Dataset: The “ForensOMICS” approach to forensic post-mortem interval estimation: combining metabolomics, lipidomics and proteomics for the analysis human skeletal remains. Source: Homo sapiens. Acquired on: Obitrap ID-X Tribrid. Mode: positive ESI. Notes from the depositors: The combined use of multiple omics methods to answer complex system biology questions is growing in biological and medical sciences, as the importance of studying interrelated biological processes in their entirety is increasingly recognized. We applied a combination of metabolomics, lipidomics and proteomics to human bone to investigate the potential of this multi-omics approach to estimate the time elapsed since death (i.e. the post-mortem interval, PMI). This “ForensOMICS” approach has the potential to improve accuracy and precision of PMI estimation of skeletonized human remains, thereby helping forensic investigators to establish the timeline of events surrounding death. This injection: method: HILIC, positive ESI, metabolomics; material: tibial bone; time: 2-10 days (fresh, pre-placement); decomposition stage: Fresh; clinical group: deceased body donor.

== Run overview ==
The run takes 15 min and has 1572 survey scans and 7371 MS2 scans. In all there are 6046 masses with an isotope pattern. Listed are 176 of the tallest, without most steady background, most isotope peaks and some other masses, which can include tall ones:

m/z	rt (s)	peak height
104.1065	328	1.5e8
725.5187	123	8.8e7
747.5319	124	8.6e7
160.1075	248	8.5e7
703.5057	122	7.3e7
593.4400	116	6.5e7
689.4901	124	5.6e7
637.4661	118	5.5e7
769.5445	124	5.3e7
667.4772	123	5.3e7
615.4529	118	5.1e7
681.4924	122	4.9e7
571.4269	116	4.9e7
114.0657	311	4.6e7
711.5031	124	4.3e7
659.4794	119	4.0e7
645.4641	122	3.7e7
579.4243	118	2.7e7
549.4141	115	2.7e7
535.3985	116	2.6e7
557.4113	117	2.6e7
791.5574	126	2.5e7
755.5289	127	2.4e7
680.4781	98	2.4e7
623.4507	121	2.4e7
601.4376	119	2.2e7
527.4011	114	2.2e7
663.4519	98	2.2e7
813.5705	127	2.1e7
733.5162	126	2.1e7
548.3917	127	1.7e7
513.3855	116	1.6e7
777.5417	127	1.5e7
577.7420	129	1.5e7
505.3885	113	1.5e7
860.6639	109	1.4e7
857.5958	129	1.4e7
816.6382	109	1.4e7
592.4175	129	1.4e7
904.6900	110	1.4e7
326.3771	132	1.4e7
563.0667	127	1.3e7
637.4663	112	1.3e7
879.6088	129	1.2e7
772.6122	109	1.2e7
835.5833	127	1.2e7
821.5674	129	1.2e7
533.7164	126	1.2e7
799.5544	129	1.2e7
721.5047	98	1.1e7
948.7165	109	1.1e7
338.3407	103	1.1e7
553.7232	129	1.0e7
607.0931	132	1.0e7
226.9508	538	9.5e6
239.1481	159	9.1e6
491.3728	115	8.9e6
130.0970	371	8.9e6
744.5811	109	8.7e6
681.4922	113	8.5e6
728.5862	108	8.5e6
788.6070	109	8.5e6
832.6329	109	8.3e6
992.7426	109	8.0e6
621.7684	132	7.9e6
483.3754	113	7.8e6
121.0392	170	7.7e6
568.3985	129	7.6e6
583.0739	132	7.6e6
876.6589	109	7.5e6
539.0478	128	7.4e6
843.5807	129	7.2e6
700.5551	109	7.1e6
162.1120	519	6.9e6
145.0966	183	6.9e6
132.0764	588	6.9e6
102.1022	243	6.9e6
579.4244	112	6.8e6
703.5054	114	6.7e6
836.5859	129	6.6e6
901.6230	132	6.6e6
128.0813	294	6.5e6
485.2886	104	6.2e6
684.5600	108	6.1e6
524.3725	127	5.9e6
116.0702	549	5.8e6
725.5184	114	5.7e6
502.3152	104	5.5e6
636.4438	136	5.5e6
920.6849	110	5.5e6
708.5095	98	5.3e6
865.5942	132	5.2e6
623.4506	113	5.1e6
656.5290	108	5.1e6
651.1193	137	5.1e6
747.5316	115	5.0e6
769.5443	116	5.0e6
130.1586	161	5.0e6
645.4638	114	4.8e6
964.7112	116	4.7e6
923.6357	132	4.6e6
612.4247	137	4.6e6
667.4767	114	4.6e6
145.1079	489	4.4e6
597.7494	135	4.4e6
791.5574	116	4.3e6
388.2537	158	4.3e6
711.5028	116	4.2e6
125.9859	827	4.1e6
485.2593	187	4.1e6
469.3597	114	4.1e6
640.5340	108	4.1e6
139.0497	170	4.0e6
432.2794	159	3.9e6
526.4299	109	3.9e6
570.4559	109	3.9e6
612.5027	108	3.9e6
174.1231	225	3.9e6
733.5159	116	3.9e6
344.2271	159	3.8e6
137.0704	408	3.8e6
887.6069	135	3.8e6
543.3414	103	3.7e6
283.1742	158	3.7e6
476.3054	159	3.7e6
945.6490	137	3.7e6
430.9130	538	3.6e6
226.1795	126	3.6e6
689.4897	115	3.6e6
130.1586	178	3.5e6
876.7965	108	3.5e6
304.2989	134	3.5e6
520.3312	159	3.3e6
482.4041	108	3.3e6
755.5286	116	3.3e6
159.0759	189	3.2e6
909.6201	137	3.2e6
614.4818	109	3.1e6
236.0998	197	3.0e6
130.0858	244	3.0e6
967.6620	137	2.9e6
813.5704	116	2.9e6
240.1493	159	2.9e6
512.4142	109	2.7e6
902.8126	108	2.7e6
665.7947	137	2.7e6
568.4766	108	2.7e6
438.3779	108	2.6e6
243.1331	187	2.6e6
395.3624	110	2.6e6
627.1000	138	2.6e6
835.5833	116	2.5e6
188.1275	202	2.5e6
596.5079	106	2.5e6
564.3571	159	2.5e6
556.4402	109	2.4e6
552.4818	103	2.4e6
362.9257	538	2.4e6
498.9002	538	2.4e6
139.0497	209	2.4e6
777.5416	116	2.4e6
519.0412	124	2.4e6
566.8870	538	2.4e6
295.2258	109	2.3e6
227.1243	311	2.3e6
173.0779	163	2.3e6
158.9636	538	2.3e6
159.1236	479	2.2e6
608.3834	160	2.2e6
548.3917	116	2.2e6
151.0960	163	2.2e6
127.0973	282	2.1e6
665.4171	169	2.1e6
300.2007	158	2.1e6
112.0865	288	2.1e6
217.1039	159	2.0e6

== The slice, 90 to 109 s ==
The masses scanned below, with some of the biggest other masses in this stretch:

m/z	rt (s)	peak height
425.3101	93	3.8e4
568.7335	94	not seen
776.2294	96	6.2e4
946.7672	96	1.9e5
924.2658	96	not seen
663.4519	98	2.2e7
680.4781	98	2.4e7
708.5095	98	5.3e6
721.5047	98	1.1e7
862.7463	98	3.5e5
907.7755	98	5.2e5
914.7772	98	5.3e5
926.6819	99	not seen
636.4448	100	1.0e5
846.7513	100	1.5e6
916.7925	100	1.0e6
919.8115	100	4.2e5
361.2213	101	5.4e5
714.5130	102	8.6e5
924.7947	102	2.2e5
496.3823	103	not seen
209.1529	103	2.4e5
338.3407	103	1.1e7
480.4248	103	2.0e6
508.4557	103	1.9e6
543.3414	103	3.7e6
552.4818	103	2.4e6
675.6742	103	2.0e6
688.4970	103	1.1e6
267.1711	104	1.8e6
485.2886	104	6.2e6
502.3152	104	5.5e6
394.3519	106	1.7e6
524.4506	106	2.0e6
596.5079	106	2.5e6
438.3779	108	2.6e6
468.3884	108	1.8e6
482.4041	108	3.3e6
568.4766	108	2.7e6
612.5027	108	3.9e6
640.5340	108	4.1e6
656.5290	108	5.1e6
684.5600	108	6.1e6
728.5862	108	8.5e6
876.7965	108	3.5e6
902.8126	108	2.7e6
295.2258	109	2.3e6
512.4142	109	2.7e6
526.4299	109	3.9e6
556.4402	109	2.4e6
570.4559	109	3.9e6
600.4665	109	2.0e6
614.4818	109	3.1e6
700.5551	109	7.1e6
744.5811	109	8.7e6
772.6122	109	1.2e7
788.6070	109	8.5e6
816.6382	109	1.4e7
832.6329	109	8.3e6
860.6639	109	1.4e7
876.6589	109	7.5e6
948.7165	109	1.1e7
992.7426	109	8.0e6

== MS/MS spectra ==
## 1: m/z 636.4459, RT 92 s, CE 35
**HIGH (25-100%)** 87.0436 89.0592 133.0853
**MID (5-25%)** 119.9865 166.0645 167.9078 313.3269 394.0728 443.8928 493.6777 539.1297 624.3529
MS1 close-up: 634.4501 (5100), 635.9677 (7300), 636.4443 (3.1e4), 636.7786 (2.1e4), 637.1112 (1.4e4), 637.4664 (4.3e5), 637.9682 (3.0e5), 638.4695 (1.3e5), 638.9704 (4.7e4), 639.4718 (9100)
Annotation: Candidate ion formulas, none certain: C36H62NO8+ 0.19. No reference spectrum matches.

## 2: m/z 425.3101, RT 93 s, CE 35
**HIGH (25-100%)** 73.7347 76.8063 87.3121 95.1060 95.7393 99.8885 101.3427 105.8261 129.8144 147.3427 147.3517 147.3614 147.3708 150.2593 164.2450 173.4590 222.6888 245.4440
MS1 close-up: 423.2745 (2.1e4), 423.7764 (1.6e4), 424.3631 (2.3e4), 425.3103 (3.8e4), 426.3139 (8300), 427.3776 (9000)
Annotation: Ion formula probably C21H45O8+. A better scan would help confirm this. Some main peaks are unassigned, so the spectrum may be mixed.

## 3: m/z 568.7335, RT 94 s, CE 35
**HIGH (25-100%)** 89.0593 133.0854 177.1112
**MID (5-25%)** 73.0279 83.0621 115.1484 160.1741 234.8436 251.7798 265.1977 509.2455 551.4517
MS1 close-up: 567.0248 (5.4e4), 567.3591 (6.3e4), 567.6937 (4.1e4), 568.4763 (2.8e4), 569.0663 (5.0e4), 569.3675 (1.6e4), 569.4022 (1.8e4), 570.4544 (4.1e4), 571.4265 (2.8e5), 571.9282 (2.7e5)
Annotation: Formula: undetermined. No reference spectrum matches.

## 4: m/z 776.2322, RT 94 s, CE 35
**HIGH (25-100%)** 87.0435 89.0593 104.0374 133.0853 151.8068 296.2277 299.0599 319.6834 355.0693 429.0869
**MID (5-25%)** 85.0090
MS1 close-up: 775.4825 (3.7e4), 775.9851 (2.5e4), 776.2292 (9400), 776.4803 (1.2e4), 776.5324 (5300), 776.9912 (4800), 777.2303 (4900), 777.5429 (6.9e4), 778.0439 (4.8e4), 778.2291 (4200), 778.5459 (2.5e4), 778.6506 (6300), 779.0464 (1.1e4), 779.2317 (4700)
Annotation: Likely siloxane background ion. A better scan would help confirm this. (p = 0.93) The spectrum may be mixed.

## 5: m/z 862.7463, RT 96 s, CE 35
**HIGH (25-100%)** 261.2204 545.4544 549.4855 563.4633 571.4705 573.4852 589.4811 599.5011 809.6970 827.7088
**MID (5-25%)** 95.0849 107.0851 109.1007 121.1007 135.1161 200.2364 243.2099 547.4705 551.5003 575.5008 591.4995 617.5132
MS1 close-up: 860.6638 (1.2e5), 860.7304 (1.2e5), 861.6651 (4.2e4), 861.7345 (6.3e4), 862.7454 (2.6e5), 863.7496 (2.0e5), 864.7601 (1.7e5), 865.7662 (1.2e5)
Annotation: Ion C53H100NO7+, likely [M+NH4]+ of C53H96O7; structure open. (p = 0.94). Class: Glycerolipids.
Fragment ions:
827.7088: C53H95O6+ (loss of H2O + NH3)
809.6970: C53H93O5+ (loss of 2 H2O + NH3)
589.4811: C37H65O5+
575.5008: C37H67O4+
573.4852: C37H65O4+
563.4633: C35H63O5+
551.5003: C35H67O4+
549.4855: C35H65O4+
547.4705: C35H63O4+
545.4544: C35H61O4+
261.2204: C18H29O+
243.2099: C18H27+
200.2364: C13H30N+
135.1161: C10H15+
121.1007: C9H13+
109.1007: C8H13+
107.0851: C8H11+
95.0849: C7H11+

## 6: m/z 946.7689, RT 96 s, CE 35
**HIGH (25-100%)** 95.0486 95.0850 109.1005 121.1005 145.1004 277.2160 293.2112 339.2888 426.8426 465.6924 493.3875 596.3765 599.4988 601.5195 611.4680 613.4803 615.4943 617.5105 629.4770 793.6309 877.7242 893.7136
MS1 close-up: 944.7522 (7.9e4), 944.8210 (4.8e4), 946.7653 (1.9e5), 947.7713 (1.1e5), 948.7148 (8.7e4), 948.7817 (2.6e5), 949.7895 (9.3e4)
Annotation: Formula: undetermined. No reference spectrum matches.

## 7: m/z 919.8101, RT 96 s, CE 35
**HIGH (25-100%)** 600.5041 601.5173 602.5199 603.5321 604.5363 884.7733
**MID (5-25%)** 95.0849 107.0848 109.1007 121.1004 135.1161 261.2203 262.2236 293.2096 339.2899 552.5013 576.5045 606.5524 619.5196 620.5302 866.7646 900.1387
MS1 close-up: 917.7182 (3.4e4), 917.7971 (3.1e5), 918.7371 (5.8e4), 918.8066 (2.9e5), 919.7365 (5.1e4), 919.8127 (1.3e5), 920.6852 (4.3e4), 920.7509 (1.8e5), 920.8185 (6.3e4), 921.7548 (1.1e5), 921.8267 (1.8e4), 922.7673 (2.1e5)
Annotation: Ion formula probably C57H108NO7+. What was isolated is the M+1 isotope of that ion.

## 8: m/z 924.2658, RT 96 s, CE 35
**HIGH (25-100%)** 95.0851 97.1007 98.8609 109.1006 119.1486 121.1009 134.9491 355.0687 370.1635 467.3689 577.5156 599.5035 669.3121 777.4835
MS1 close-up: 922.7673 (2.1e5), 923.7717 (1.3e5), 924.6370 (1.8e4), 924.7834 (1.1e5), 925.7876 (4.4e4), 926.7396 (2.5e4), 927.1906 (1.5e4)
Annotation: Likely siloxane background ion. A better scan would help confirm this. (p = 0.93)

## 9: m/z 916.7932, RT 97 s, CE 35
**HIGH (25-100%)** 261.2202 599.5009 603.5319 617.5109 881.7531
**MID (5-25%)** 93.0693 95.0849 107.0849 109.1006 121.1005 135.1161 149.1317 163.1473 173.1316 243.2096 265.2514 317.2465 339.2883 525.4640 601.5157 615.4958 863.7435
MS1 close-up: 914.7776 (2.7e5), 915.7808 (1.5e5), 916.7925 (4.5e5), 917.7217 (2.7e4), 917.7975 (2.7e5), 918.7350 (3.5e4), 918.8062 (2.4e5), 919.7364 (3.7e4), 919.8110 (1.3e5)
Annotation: Level 3: C57H102O7 | [M+NH4]+ | TG 54:4;O or isomer. Class: triacylglycerol.
Fragment ions:
881.7531: C57H101O6+ (loss of H2O + NH3)
863.7435: C57H99O5+ (loss of 2 H2O + NH3)
617.5109: C39H69O5+
615.4958: C39H67O5+
603.5319: C39H71O4+
601.5157: C39H69O4+
599.5009: C39H67O4+
339.2883: C21H39O3+
317.2465: C21H33O2+
265.2514: C18H33O+
261.2202: C18H29O+
243.2096: C18H27+
163.1473: C12H19+
149.1317: C11H17+
135.1161: C10H15+
121.1005: C9H13+

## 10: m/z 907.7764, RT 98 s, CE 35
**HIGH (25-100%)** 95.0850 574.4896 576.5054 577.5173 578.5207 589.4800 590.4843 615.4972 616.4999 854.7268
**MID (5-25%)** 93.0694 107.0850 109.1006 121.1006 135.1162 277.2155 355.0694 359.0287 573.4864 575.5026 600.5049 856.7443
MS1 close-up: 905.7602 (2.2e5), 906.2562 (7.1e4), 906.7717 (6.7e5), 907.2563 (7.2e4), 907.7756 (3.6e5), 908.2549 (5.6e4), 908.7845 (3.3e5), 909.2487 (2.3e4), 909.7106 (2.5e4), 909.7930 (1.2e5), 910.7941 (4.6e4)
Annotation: Composition C55H104NO8+; not identified further. What was isolated is the M+1 isotope of that ion.

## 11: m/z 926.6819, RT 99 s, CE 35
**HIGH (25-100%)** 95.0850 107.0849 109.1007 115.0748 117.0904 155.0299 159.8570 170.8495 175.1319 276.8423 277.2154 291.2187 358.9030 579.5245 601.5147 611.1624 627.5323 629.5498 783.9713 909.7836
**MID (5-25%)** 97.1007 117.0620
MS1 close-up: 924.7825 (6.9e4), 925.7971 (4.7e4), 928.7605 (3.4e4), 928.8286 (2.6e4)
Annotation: Ion formula probably C52H97NO10P+. (p = 0.63).
Fragment ions:
627.5323: C41H71O4+
601.5147: C39H69O4+
291.2187: C18H29NO2+•
277.2154: C18H29O2+
175.1319: C9H19O3+
117.0904: C6H13O2+
115.0748: C6H11O2+
109.1007: C8H13+
107.0849: C8H11+
97.1007: C7H13+
95.0850: C7H11+

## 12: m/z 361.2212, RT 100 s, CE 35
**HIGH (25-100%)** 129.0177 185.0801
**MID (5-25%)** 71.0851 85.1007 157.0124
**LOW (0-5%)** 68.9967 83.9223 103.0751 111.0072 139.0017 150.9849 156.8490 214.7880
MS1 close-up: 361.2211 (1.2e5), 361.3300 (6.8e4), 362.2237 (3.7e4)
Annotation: Neutral formula C18H32O7 ([M+H]+); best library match Tributyl citrate, SMILES CCCCOC(=O)CC(O)(CC(=O)OCCCC)C(=O)OCCCC. Class: Organic acids and derivatives > Carboxylic acids and derivatives.
Fragment ions:
185.0801: C9H13O4+
157.0124: C6H5O5+
129.0177: C5H5O4+
111.0072: C5H3O3+
68.9967: C3HO2+

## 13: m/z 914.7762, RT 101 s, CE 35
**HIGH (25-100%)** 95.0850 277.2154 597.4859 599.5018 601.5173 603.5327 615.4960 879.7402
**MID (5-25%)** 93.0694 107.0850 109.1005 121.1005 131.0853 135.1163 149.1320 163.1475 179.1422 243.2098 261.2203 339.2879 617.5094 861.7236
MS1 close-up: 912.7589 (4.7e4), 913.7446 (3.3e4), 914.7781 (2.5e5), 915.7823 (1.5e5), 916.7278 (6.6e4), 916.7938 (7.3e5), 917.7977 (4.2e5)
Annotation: Ion C57H104NO7+, likely [M+NH4]+ of C57H100O7; structure open. (p = 0.92). Class: Glycerolipids.
Fragment ions:
879.7402: C57H99O6+ (loss of H2O + NH3)
617.5094: C39H69O5+
615.4960: C39H67O5+
603.5327: C39H71O4+
601.5173: C39H69O4+
599.5018: C39H67O4+
597.4859: C39H65O4+
339.2879: C21H39O3+
277.2154: C18H29O2+
261.2203: C18H29O+
243.2098: C18H27+
179.1422: C12H19O+
163.1475: C12H19+
149.1320: C11H17+
135.1163: C10H15+
131.0853: C10H11+
121.1005: C9H13+
109.1005: C8H13+
107.0850: C8H11+
95.0850: C7H11+
93.0694: C7H9+

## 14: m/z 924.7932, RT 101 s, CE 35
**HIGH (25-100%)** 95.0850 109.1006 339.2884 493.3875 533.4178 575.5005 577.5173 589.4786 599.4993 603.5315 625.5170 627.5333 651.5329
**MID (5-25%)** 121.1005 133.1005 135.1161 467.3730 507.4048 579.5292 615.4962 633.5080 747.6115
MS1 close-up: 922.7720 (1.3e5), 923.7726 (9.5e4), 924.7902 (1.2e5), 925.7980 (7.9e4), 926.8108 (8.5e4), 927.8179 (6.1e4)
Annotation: Likely siloxane background ion. A better scan would help confirm this. (p = 0.93)

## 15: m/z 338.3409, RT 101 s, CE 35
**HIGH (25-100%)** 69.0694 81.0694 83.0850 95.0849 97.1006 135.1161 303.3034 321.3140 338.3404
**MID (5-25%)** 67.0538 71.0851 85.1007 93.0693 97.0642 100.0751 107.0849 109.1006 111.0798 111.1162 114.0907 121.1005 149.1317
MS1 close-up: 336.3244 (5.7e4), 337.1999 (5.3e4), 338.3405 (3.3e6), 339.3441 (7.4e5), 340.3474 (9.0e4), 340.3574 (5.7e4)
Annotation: Composition C22H44NO+; not identified further. (p = 1.00). Class: Fatty Acyls. Possibly formed in the source.
Fragment ions:
338.3404: precursor
321.3140: C22H41O+ (loss of NH3)
303.3034: C22H39+ (loss of H2O + NH3)
149.1317: C11H17+
135.1161: C10H15+
121.1005: C9H13+
114.0907: C6H12NO+
111.1162: C8H15+
111.0798: C7H11O+
109.1006: C8H13+
107.0849: C8H11+
100.0751: C5H10NO+
97.1006: C7H13+
97.0642: C6H9O+
95.0849: C7H11+
93.0693: C7H9+
85.1007: C6H13+
83.0850: C6H11+
81.0694: C6H9+
71.0851: C5H11+
69.0694: C5H9+
67.0538: C5H7+

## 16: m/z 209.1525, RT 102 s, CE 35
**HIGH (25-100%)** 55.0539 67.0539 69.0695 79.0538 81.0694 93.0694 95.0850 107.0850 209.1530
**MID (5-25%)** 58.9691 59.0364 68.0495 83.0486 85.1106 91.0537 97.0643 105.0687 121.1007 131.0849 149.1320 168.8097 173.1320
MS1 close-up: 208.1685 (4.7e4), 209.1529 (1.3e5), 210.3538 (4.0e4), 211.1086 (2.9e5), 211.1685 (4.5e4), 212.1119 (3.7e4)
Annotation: Composition C13H21O2+; not identified further. (p = 1.00).
Fragment ions:
209.1530: precursor
173.1320: C13H17+ (loss of 2 H2O)
149.1320: C11H17+ (loss of C2H4O2)
131.0849: C10H11+
121.1007: C9H13+ (loss of C4H8O2)
107.0850: C8H11+
105.0687: C8H9+
97.0643: C6H9O+
95.0850: C7H11+
93.0694: C7H9+
91.0537: C7H7+
83.0486: C5H7O+
81.0694: C6H9+
79.0538: C6H7+
69.0695: C5H9+
67.0539: C5H7+
55.0539: C4H7+

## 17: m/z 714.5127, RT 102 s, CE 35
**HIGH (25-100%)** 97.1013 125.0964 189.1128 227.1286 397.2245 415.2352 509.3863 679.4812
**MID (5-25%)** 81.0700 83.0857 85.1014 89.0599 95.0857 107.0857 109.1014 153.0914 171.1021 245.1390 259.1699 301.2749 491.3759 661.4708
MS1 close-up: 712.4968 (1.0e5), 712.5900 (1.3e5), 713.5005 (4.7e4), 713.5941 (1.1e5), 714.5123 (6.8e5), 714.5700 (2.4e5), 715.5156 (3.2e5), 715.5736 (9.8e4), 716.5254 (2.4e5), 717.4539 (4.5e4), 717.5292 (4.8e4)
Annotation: Ion formula probably C39H72NO10+.

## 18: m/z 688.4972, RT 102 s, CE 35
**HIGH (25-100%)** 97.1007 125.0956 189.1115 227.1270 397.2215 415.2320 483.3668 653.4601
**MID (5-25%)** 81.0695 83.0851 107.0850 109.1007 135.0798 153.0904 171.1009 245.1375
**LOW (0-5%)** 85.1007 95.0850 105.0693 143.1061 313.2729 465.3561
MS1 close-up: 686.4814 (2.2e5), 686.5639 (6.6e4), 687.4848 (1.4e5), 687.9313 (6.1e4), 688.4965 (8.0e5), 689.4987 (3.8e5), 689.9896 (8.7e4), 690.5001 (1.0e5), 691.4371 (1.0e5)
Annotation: Ion formula probably C37H70NO10+.
Fragment ions:
653.4601: C37H65O9+ (loss of H2O + NH3)
483.3668: C28H51O6+
415.2320: C21H35O8+
313.2729: C19H37O3+
245.1375: C12H21O5+
227.1270: C12H19O4+
189.1115: C9H17O4+
171.1009: C9H15O3+
153.0904: C9H13O2+
135.0798: C9H11O+
125.0956: C8H13O+
109.1007: C8H13+
107.0850: C8H11+
97.1007: C7H13+
95.0850: C7H11+
83.0851: C6H11+
81.0695: C6H9+

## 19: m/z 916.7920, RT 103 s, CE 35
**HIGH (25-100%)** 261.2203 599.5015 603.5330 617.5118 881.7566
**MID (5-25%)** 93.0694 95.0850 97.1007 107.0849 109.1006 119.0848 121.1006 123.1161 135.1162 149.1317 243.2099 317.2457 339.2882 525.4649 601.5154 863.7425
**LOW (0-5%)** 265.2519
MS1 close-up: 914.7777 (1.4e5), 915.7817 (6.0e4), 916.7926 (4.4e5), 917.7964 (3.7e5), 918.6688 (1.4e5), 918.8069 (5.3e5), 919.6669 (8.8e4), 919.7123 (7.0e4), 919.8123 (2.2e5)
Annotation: Level 3: C57H102O7 | [M+NH4]+ | TG 54:4;O or isomer. Only the total of carbons and double bonds is known. Belongs to triacylglycerol.
Fragment ions:
881.7566: C57H101O6+ (loss of H2O + NH3)
863.7425: C57H99O5+ (loss of 2 H2O + NH3)
617.5118: C39H69O5+
603.5330: C39H71O4+
601.5154: C39H69O4+
599.5015: C39H67O4+
339.2882: C21H39O3+
317.2457: C21H33O2+
265.2519: C18H33O+
261.2203: C18H29O+
243.2099: C18H27+
149.1317: C11H17+
135.1162: C10H15+
121.1006: C9H13+
97.1007: C7H13+

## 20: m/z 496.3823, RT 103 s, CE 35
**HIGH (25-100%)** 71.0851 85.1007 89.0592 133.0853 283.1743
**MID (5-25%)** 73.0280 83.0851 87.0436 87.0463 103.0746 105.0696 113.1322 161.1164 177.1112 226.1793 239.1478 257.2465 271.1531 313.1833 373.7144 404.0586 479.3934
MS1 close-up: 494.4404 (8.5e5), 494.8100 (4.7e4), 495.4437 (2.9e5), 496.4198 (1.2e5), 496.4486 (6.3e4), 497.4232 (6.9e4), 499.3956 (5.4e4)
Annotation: Ion C25H54NO8+, likely [M+NH4]+ of C25H50O8; structure open. (p = 0.86).
Fragment ions:
313.1833: C13H29O8+
283.1743: C12H27O7+
271.1531: C14H23O5+
257.2465: C16H33O2+
239.1478: C10H23O6+
226.1793: C13H24NO2+
177.1112: C8H17O4+
161.1164: C8H17O3+
133.0853: C6H13O3+
113.1322: C8H17+
105.0696: C8H9+
103.0746: C5H11O2+
89.0592: C4H9O2+
87.0436: C4H7O2+
85.1007: C6H13+
83.0851: C6H11+
73.0280: C3H5O2+
71.0851: C5H11+
Ranked candidates for C25H50O8 [M+NH4]+:
CCCCCCCCCCCCC(=O)OCCOCCOCCOCCOCCOCCO (in silico), p=0.16
CCCCCCCCCCCCOCCOCCOCCOCCOCCOCCC(=O)O, p=0.07
other, p=0.77

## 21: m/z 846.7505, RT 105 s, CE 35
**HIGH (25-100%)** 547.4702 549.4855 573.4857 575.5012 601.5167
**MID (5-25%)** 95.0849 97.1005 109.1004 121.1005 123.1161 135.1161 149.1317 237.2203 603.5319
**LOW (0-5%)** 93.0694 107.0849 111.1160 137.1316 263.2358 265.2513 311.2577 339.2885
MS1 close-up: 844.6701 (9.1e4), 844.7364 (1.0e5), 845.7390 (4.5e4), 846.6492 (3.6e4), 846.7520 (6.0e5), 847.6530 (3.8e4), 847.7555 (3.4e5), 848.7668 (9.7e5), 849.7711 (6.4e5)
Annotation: Level 3: TG 50:3 | C53H96O6 | [M+NH4]+. Only the total of carbons and double bonds is known.
Fragment ions:
603.5319: C39H71O4+
601.5167: C39H69O4+
575.5012: C37H67O4+
573.4857: C37H65O4+
549.4855: C35H65O4+
547.4702: C35H63O4+
339.2885: C21H39O3+
263.2358: C18H31O+
237.2203: C16H29O+
149.1317: C11H17+
137.1316: C10H17+
135.1161: C10H15+
123.1161: C9H15+
121.1005: C9H13+
109.1004: C8H13+
107.0849: C8H11+
97.1005: C7H13+
95.0849: C7H11+
93.0694: C7H9+

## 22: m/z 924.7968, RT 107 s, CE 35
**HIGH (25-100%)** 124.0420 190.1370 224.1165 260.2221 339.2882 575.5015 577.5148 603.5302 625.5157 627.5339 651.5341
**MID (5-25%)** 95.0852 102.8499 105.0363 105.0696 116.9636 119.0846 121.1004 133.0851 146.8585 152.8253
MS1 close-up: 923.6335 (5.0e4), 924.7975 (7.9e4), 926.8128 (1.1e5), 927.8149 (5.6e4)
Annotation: Ion C59H106NO6+, likely [M+NH4]+ of C59H102O6; structure open. (p = 1.00). Class: Glycerolipids.
Fragment ions:
625.5157: C41H69O4+
603.5302: C39H71O4+
577.5148: C37H69O4+
575.5015: C37H67O4+
339.2882: C21H39O3+
121.1004: C9H13+
119.0846: C9H11+
105.0696: C8H9+
95.0852: C7H11+

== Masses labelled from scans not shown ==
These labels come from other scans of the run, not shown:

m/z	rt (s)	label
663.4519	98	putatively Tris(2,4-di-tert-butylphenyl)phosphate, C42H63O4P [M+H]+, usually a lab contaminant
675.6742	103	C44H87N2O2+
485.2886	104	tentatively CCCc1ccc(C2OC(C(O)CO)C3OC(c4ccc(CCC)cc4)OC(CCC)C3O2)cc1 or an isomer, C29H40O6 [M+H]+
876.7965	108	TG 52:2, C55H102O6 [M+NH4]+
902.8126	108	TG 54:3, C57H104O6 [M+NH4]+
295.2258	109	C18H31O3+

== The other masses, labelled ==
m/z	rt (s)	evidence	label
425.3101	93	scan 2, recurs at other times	tentatively C21H45O8+ (the spectrum may be mixed) (perhaps background, or a peak's tail)
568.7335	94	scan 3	no label
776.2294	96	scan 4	probably a siloxane background ion
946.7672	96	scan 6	no label
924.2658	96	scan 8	probably a siloxane background ion (not in the survey scan, so doubtful)
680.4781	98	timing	probably [M+NH4]+ of the molecule that gives 663.4519 (putatively Tris(2,4-di-tert-butylphenyl)phosphate), usually a lab contaminant
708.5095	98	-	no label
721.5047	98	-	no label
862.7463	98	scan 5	probably C53H96O7 [M+NH4]+
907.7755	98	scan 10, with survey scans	probably an isotope peak of 906.7719
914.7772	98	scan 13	probably C57H100O7 [M+NH4]+
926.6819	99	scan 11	tentatively C52H97NO10P+ (not in the survey scan, so doubtful)
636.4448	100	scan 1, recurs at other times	no label (perhaps background, or a peak's tail)
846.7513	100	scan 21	TG 50:3, C53H96O6 [M+NH4]+
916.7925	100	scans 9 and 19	tentatively TG 54:4;O or an isomer, C57H102O7 [M+NH4]+
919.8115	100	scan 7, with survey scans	probably an isotope peak of 918.8069
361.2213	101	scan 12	putatively Tributyl citrate, C18H32O7 [M+H]+, usually a lab contaminant
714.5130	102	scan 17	tentatively C39H72NO10+
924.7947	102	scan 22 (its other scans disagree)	probably C59H102O6 [M+NH4]+
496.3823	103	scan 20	probably C25H50O8 [M+NH4]+ (not in the survey scan, so doubtful)
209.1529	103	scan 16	C13H21O2+
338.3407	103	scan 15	C22H44NO+
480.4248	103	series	likely a PEG-type polymer or detergent, in a series with steps of C2H4O
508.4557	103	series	likely a PEG-type polymer or detergent, in a series with steps of C2H4O
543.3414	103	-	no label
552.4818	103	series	likely a PEG-type polymer or detergent, in a series with steps of C2H4O
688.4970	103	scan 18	tentatively C37H70NO10+
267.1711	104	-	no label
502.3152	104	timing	probably [M+NH4]+ of the molecule that gives 485.2886 (C29H40O6)
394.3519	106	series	likely a PEG-type polymer or detergent, in a series with steps of C2H4O
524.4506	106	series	likely a PEG-type polymer or detergent, in a series with steps of C2H4O
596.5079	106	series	likely a PEG-type polymer or detergent, in a series with steps of C2H4O
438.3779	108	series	likely a PEG-type polymer or detergent, in a series with steps of C2H4O
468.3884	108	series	likely a PEG-type polymer or detergent, in a series with steps of C2H4O
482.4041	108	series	likely a PEG-type polymer or detergent, in a series with steps of C2H4O
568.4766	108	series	likely a PEG-type polymer or detergent, in a series with steps of C2H4O
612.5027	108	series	likely a PEG-type polymer or detergent, in a series with steps of C2H4O
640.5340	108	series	likely a PEG-type polymer or detergent, in a series with steps of C2H4O
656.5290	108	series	likely a PEG-type polymer or detergent, in a series with steps of C2H4O
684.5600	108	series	likely a PEG-type polymer or detergent, in a series with steps of C2H4O
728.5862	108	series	likely a PEG-type polymer or detergent, in a series with steps of C2H4O
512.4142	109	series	likely a PEG-type polymer or detergent, in a series with steps of C2H4O
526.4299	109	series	likely a PEG-type polymer or detergent, in a series with steps of C2H4O
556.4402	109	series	likely a PEG-type polymer or detergent, in a series with steps of C2H4O
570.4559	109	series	likely a PEG-type polymer or detergent, in a series with steps of C2H4O
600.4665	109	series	likely a PEG-type polymer or detergent, in a series with steps of C2H4O
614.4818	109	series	likely a PEG-type polymer or detergent, in a series with steps of C2H4O
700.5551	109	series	likely a PEG-type polymer or detergent, in a series with steps of C2H4O
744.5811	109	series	likely a PEG-type polymer or detergent, in a series with steps of C2H4O
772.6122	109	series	likely a PEG-type polymer or detergent, in a series with steps of C2H4O
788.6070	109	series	likely a PEG-type polymer or detergent, in a series with steps of C2H4O
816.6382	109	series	likely a PEG-type polymer or detergent, in a series with steps of C2H4O
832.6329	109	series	likely a PEG-type polymer or detergent, in a series with steps of C2H4O
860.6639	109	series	likely a PEG-type polymer or detergent, in a series with steps of C2H4O
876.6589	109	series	likely a PEG-type polymer or detergent, in a series with steps of C2H4O
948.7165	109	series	likely a PEG-type polymer or detergent, in a series with steps of C2H4O
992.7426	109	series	likely a PEG-type polymer or detergent, in a series with steps of C2H4O

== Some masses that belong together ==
- At 98 s, 2 masses probably come from one molecule, putatively Tris(2,4-di-tert-butylphenyl)phosphate (C42H63O4P), usually a lab contaminant: 663.4519 [M+H]+ and 680.4781 [M+NH4]+.
- At 104 s, 2 masses probably come from one molecule, tentatively CCCc1ccc(C2OC(C(O)CO)C3OC(c4ccc(CCC)cc4)OC(CCC)C3O2)cc1 or an isomer (C29H40O6): 485.2886 [M+H]+ and 502.3152 [M+NH4]+.